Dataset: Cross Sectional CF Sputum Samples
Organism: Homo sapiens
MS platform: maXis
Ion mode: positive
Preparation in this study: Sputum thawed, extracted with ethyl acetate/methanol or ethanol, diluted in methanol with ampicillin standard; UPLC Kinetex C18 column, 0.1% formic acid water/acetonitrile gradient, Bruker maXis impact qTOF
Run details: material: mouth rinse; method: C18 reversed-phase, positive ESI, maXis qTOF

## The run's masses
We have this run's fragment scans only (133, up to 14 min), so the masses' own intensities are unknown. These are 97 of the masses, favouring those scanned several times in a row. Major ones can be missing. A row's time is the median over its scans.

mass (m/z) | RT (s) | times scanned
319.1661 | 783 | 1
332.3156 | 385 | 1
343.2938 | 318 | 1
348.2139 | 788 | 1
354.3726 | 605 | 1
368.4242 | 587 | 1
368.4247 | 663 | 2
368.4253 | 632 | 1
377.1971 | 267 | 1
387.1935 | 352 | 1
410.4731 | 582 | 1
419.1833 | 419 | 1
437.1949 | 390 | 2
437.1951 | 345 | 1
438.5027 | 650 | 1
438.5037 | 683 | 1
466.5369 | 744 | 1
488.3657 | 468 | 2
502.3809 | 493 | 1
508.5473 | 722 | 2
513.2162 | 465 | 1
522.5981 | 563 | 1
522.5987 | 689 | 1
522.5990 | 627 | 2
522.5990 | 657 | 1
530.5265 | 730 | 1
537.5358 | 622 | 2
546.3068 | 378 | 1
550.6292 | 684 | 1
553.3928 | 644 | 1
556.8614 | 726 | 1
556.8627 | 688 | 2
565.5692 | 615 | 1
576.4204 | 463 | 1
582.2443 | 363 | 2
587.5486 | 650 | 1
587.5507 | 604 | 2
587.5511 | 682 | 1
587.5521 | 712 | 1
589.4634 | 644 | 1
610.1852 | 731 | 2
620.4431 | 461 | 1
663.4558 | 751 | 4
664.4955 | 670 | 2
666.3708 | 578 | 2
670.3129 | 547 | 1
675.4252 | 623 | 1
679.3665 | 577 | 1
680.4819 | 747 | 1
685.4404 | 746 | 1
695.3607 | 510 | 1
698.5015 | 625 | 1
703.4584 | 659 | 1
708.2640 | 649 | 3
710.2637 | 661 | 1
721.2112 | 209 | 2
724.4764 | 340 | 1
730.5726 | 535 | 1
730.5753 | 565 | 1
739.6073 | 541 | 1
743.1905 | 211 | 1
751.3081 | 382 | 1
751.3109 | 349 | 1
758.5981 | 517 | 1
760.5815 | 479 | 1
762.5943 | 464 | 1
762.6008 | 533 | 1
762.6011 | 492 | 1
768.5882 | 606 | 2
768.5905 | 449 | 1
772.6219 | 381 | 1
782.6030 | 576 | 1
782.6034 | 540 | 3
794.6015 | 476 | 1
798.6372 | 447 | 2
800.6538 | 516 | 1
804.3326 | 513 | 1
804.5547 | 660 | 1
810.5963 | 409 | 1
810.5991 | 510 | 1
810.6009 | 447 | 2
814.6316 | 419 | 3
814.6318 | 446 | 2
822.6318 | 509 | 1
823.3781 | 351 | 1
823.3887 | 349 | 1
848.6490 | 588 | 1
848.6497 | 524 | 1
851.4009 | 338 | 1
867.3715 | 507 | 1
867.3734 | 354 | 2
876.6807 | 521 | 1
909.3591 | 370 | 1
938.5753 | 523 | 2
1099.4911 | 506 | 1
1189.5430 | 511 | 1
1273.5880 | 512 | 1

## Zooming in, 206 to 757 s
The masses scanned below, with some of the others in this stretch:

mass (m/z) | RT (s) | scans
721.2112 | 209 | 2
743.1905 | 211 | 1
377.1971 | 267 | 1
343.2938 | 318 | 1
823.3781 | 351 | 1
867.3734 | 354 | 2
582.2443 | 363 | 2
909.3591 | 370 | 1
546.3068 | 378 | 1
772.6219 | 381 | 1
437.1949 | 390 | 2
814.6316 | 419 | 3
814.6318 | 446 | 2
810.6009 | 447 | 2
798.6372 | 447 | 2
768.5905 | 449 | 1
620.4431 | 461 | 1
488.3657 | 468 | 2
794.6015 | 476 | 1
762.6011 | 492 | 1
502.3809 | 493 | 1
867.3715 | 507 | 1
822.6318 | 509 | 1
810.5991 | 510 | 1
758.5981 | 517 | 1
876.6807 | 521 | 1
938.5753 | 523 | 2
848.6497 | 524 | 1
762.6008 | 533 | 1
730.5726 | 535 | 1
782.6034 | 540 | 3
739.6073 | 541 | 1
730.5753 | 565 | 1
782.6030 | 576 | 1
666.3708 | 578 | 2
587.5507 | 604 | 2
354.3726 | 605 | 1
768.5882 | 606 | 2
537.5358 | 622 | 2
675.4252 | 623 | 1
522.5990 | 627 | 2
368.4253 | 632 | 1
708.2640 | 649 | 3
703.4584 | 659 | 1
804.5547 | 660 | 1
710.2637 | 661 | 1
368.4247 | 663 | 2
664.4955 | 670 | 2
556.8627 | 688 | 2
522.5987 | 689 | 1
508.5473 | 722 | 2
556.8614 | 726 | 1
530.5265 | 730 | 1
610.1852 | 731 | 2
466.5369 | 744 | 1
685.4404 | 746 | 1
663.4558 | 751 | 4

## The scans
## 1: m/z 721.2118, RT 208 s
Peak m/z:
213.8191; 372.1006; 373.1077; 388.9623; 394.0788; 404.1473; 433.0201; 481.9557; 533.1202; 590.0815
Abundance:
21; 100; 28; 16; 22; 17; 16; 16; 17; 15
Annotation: Tentative composition C32H38N6NaO8S2+. A better scan would help confirm this.
Peaks:
  590.0815 = C27H23N2NaO8S2+•

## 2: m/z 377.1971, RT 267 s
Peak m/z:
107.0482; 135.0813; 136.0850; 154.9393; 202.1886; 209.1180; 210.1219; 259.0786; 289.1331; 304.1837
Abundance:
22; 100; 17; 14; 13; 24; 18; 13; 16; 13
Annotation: Likely Bisphenol A bis(2,3-dihydroxypropyl) ether, CC(C)(c1ccc(OCC(O)CO)cc1)c1ccc(OCC(O)CO)cc1 (C21H28O6, [M+H]+). Much of the strong signal is not assigned to this ion.

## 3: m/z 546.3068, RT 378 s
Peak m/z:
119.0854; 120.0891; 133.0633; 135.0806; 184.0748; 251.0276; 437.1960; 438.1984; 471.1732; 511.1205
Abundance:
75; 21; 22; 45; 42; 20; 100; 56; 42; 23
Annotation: Fragments with one fitting formula: 119.0854 C9H11+.

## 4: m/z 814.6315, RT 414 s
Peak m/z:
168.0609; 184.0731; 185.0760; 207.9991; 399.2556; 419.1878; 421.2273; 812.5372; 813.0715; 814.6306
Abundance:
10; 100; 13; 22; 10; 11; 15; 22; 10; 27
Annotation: PC 38:2, C46H88NO8P, [M+H]+; phosphatidylcholine by its class-specific fragments.
Peaks:
  184.0731 = C5H15NO4P+
  207.9991 = C5H7NO6P+
  814.6306 = C46H89NO8P+ (precursor)

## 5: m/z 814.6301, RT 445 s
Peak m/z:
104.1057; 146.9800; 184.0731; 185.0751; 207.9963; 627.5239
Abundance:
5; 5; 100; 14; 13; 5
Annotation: Likely the lipid PC 38:2 (C46H88NO8P, [M+H]+).
Peaks:
  184.0731 = C5H15NO4P+

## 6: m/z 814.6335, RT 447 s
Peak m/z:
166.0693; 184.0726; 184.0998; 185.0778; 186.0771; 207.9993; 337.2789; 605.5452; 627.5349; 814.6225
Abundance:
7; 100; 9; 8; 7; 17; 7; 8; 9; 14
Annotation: Likely the lipid PC 38:2 (C46H88NO8P, [M+H]+).
Peaks:
  184.0726 = C5H15NO4P+
  207.9993 = C5H7NO6P+
  814.6225 = C46H89NO8P+ (precursor)

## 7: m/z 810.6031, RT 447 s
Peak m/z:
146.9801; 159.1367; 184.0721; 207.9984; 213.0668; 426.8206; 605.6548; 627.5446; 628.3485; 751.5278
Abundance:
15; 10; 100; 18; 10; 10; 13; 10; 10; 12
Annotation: Likely the lipid PC 38:4 (C46H84NO8P, [M+H]+).
Peaks:
  184.0721 = C5H15NO4P+
  213.0668 = C10H14O3P+
  627.5446 = C38H76O4P+
  751.5278 = C43H76O8P+

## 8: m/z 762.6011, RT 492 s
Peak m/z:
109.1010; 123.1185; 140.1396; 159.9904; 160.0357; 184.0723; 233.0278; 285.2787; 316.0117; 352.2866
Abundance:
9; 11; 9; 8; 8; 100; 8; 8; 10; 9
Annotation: Lipid: PC 34:0 (C42H84NO8P, [M+H]+). Sum composition; the individual chains are not resolved.
Peaks:
  109.1010 = C8H13+
  184.0723 = C5H15NO4P+
  285.2787 = C18H37O2+
  352.2866 = C21H38NO3+

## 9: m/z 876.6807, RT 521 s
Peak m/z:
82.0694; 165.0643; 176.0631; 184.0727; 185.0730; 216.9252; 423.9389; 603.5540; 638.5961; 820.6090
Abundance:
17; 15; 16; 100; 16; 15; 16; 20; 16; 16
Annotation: Lipid: PC O-44:6 (C52H94NO7P, [M+H]+).
Peaks:
  184.0727 = C5H15NO4P+

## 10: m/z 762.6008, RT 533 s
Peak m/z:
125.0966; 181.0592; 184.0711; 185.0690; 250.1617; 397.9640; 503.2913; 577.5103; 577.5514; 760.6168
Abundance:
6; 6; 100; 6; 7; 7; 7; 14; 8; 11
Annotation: Tentative composition C42H85NO8P+. A better scan would help confirm this.

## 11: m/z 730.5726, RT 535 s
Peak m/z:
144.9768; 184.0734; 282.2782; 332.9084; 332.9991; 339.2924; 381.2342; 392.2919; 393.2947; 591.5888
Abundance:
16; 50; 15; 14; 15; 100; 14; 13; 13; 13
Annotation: Tentative composition C41H81NO7P+.
Peaks:
  184.0734 = C5H15NO4P+
  282.2782 = C18H36NO+
  339.2924 = C24H37N+•

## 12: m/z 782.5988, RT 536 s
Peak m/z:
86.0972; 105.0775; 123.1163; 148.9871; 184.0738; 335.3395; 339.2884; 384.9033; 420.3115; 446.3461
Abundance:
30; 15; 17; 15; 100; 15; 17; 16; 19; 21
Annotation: Fragments with one fitting formula: 123.1163 C9H15+, 86.0972 C5H12N+.

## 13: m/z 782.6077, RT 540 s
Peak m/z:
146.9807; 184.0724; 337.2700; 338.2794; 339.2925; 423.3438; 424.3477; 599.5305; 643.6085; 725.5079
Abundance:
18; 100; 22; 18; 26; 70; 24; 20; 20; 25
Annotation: Tentative composition C45H85NO7P+.
Peaks:
  184.0724 = C5H15NO4P+
  338.2794 = C17H41NO3P+
  339.2925 = C24H37N+•
  423.3438 = C26H47O4+

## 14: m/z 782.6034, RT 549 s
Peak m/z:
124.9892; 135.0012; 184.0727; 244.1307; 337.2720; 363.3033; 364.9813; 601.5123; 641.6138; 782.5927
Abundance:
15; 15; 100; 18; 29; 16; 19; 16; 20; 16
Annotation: Tentative composition C45H85NO7P+. This spectrum alone may not be enough to confirm it.
Peaks:
  184.0727 = C5H15NO4P+
  244.1307 = C8H23NO5P+
  337.2720 = C21H37O3+

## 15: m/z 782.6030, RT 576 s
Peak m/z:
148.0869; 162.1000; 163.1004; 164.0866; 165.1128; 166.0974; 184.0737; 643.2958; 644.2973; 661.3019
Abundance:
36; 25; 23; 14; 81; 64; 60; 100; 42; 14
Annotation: Tentative composition C45H85NO7P+.

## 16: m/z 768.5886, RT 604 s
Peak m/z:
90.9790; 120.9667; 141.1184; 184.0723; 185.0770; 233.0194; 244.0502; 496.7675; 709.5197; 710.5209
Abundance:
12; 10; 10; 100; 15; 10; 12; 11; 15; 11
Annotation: Likely the lipid PC O-36:4 (C44H82NO7P, [M+H]+).
Peaks:
  184.0723 = C5H15NO4P+
  233.0194 = C8H10O6P+
  709.5197 = C41H74O7P+
  710.5209 = C41H75O7P+•

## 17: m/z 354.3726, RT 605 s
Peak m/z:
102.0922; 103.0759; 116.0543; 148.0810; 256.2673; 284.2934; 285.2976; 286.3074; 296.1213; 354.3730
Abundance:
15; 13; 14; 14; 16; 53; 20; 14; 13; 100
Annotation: Tentative composition C23H48NO+. Much of the strong signal is not assigned to this ion.

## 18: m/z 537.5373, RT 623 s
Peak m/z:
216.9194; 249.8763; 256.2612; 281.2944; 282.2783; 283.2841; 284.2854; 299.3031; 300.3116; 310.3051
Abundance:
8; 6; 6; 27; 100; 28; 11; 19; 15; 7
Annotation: Tentative composition C34H69N2O2+. A better scan would help confirm this.
Ranked candidates for C34H68N2O2 [M+H]+:
  N-[2-(hexadecanoylamino)ethyl]hexadecanamide, CCCCCCCCCCCCCCCC(=O)NCCNC(=O)CCCCCCCCCCCCCCC (21%)
  2-hexyl-N-[2-(2-hexyldecanoylamino)ethyl]decanamide, CCCCCCCCC(CCCCCC)C(=O)NCCNC(=O)C(CCCCCC)CCCCCCCC (3%)
  other (76%)
Peaks:
  281.2944 = C18H37N2+
  282.2783 = C18H36NO+

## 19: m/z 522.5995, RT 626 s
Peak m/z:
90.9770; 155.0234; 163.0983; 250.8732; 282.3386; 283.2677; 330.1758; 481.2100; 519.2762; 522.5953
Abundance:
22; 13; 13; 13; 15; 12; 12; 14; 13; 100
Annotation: Tentative composition C36H76N+. A better scan would help confirm this. Much of the strong signal is not assigned to this ion.

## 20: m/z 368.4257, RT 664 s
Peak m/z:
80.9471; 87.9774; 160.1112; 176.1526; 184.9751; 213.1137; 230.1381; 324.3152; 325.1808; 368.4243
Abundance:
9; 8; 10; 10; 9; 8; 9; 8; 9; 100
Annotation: Tentative composition C25H54N+. A better scan would help confirm this.

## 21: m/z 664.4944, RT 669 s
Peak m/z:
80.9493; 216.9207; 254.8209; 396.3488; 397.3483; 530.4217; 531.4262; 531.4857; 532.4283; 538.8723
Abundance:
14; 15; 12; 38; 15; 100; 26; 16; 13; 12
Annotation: Formula candidates: C35H71NO8P+, score 0.09.

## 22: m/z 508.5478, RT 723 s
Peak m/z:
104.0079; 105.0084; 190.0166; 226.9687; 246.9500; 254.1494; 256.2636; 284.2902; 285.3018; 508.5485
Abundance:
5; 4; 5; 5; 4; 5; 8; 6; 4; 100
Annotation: Tentative composition C34H70NO+. A better scan would help confirm this.

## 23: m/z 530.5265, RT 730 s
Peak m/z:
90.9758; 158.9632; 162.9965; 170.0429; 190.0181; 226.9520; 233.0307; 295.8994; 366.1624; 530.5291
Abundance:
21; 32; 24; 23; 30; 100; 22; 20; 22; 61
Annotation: Tentative composition C34H69NNaO+. Another ion of the same compound would help confirm this. Much of the strong signal is not assigned to this ion.

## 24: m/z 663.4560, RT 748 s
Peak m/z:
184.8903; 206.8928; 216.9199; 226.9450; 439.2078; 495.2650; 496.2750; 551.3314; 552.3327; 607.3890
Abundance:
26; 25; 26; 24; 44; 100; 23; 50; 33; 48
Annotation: Tentative composition C42H64O4P+. Much of the strong signal is not assigned to this ion.

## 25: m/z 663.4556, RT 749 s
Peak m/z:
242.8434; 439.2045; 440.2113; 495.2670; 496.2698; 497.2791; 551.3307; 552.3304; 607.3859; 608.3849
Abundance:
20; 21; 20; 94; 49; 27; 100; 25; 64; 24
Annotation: Likely formula C42H63O4P ([M+H]+, ion C42H64O4P+).

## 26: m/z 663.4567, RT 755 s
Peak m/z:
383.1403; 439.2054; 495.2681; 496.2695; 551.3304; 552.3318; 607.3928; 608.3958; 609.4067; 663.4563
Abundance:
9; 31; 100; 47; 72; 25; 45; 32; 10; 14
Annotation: Likely Tris(2,4-di-tert-butylphenyl)phosphate, CC(C)(C)c1ccc(OP(=O)(Oc2ccc(C(C)(C)C)cc2C(C)(C)C)Oc2ccc(C(C)(C)C)cc2C(C)(C)C)c(C(C)(C)C)c1 (C42H63O4P, [M+H]+).
Ranked candidates for C42H63O4P [M+H]+:
  Tris(2,4-di-tert-butylphenyl)phosphate, CC(C)(C)c1ccc(OP(=O)(Oc2ccc(C(C)(C)C)cc2C(C)(C)C)Oc2ccc(C(C)(C)C)cc2C(C)(C)C)c(C(C)(C)C)c1 (81%)
  other (19%)
Peaks:
  383.1403 = C22H24O4P+
  439.2054 = C26H32O4P+
  495.2681 = C30H40O4P+
  551.3304 = C34H48O4P+
  607.3928 = C38H56O4P+
  608.3958 = C38H57O4P+•
  609.4067 = C38H58O4P+
  663.4563 = C42H64O4P+ (precursor)

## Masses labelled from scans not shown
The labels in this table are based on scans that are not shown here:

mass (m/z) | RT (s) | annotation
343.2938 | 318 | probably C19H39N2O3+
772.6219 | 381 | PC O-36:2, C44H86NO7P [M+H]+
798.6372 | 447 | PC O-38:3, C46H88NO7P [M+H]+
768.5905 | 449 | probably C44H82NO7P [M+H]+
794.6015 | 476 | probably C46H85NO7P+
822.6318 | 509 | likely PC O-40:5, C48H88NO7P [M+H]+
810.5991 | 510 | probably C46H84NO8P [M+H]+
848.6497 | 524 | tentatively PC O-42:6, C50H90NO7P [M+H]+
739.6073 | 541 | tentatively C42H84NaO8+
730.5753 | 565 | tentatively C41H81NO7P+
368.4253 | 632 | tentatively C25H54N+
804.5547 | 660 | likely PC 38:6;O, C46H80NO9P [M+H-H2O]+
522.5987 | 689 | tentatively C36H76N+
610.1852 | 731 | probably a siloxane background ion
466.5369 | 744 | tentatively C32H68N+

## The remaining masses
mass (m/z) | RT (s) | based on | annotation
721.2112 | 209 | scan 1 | tentatively C32H38N6NaO8S2+
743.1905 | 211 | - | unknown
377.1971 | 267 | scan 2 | likely Bisphenol A bis(2,3-dihydroxypropyl) ether, C21H28O6 [M+H]+ (the spectrum may be mixed), usually a lab contaminant
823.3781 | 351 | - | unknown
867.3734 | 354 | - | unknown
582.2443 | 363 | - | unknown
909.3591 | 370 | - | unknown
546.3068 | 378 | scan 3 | unknown
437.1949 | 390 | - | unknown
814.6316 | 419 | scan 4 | PC 38:2, C46H88NO8P [M+H]+
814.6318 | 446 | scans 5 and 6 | likely PC 38:2, C46H88NO8P [M+H]+
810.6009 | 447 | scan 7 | likely PC 38:4, C46H84NO8P [M+H]+
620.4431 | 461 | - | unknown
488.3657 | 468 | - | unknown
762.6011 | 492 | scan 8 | PC 34:0, C42H84NO8P [M+H]+
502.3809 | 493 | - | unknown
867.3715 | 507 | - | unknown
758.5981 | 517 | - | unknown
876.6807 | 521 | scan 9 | PC O-44:6, C52H94NO7P [M+H]+
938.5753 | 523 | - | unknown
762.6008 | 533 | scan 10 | tentatively C42H85NO8P+
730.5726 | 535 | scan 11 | tentatively C41H81NO7P+
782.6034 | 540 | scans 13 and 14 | tentatively C45H85NO7P+
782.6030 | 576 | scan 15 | tentatively C45H85NO7P+
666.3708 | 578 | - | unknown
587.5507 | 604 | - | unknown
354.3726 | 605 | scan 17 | tentatively C23H48NO+ (the spectrum may be mixed)
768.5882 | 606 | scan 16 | likely PC O-36:4, C44H82NO7P [M+H]+
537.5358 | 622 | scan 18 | tentatively C34H69N2O2+
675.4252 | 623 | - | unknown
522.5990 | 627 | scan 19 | tentatively C36H76N+ (the spectrum may be mixed)
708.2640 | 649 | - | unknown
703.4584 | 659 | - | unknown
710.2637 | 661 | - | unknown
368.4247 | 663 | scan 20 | tentatively C25H54N+
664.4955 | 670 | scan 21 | unknown
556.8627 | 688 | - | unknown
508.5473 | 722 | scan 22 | tentatively C34H70NO+
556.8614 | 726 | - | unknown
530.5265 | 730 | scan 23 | tentatively C34H69NNaO+ (the spectrum may be mixed)
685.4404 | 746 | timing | probably [M+Na]+ of the molecule that gives 663.4558 (likely Tris(2,4-di-tert-butylphenyl)phosphate), usually a lab contaminant
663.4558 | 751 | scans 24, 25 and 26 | likely Tris(2,4-di-tert-butylphenyl)phosphate, C42H63O4P [M+H]+, usually a lab contaminant

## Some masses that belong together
- At 751 s, 2 masses probably come from one molecule, likely Tris(2,4-di-tert-butylphenyl)phosphate (C42H63O4P), usually a lab contaminant: 663.4558 [M+H]+ and 685.4404 [M+Na]+.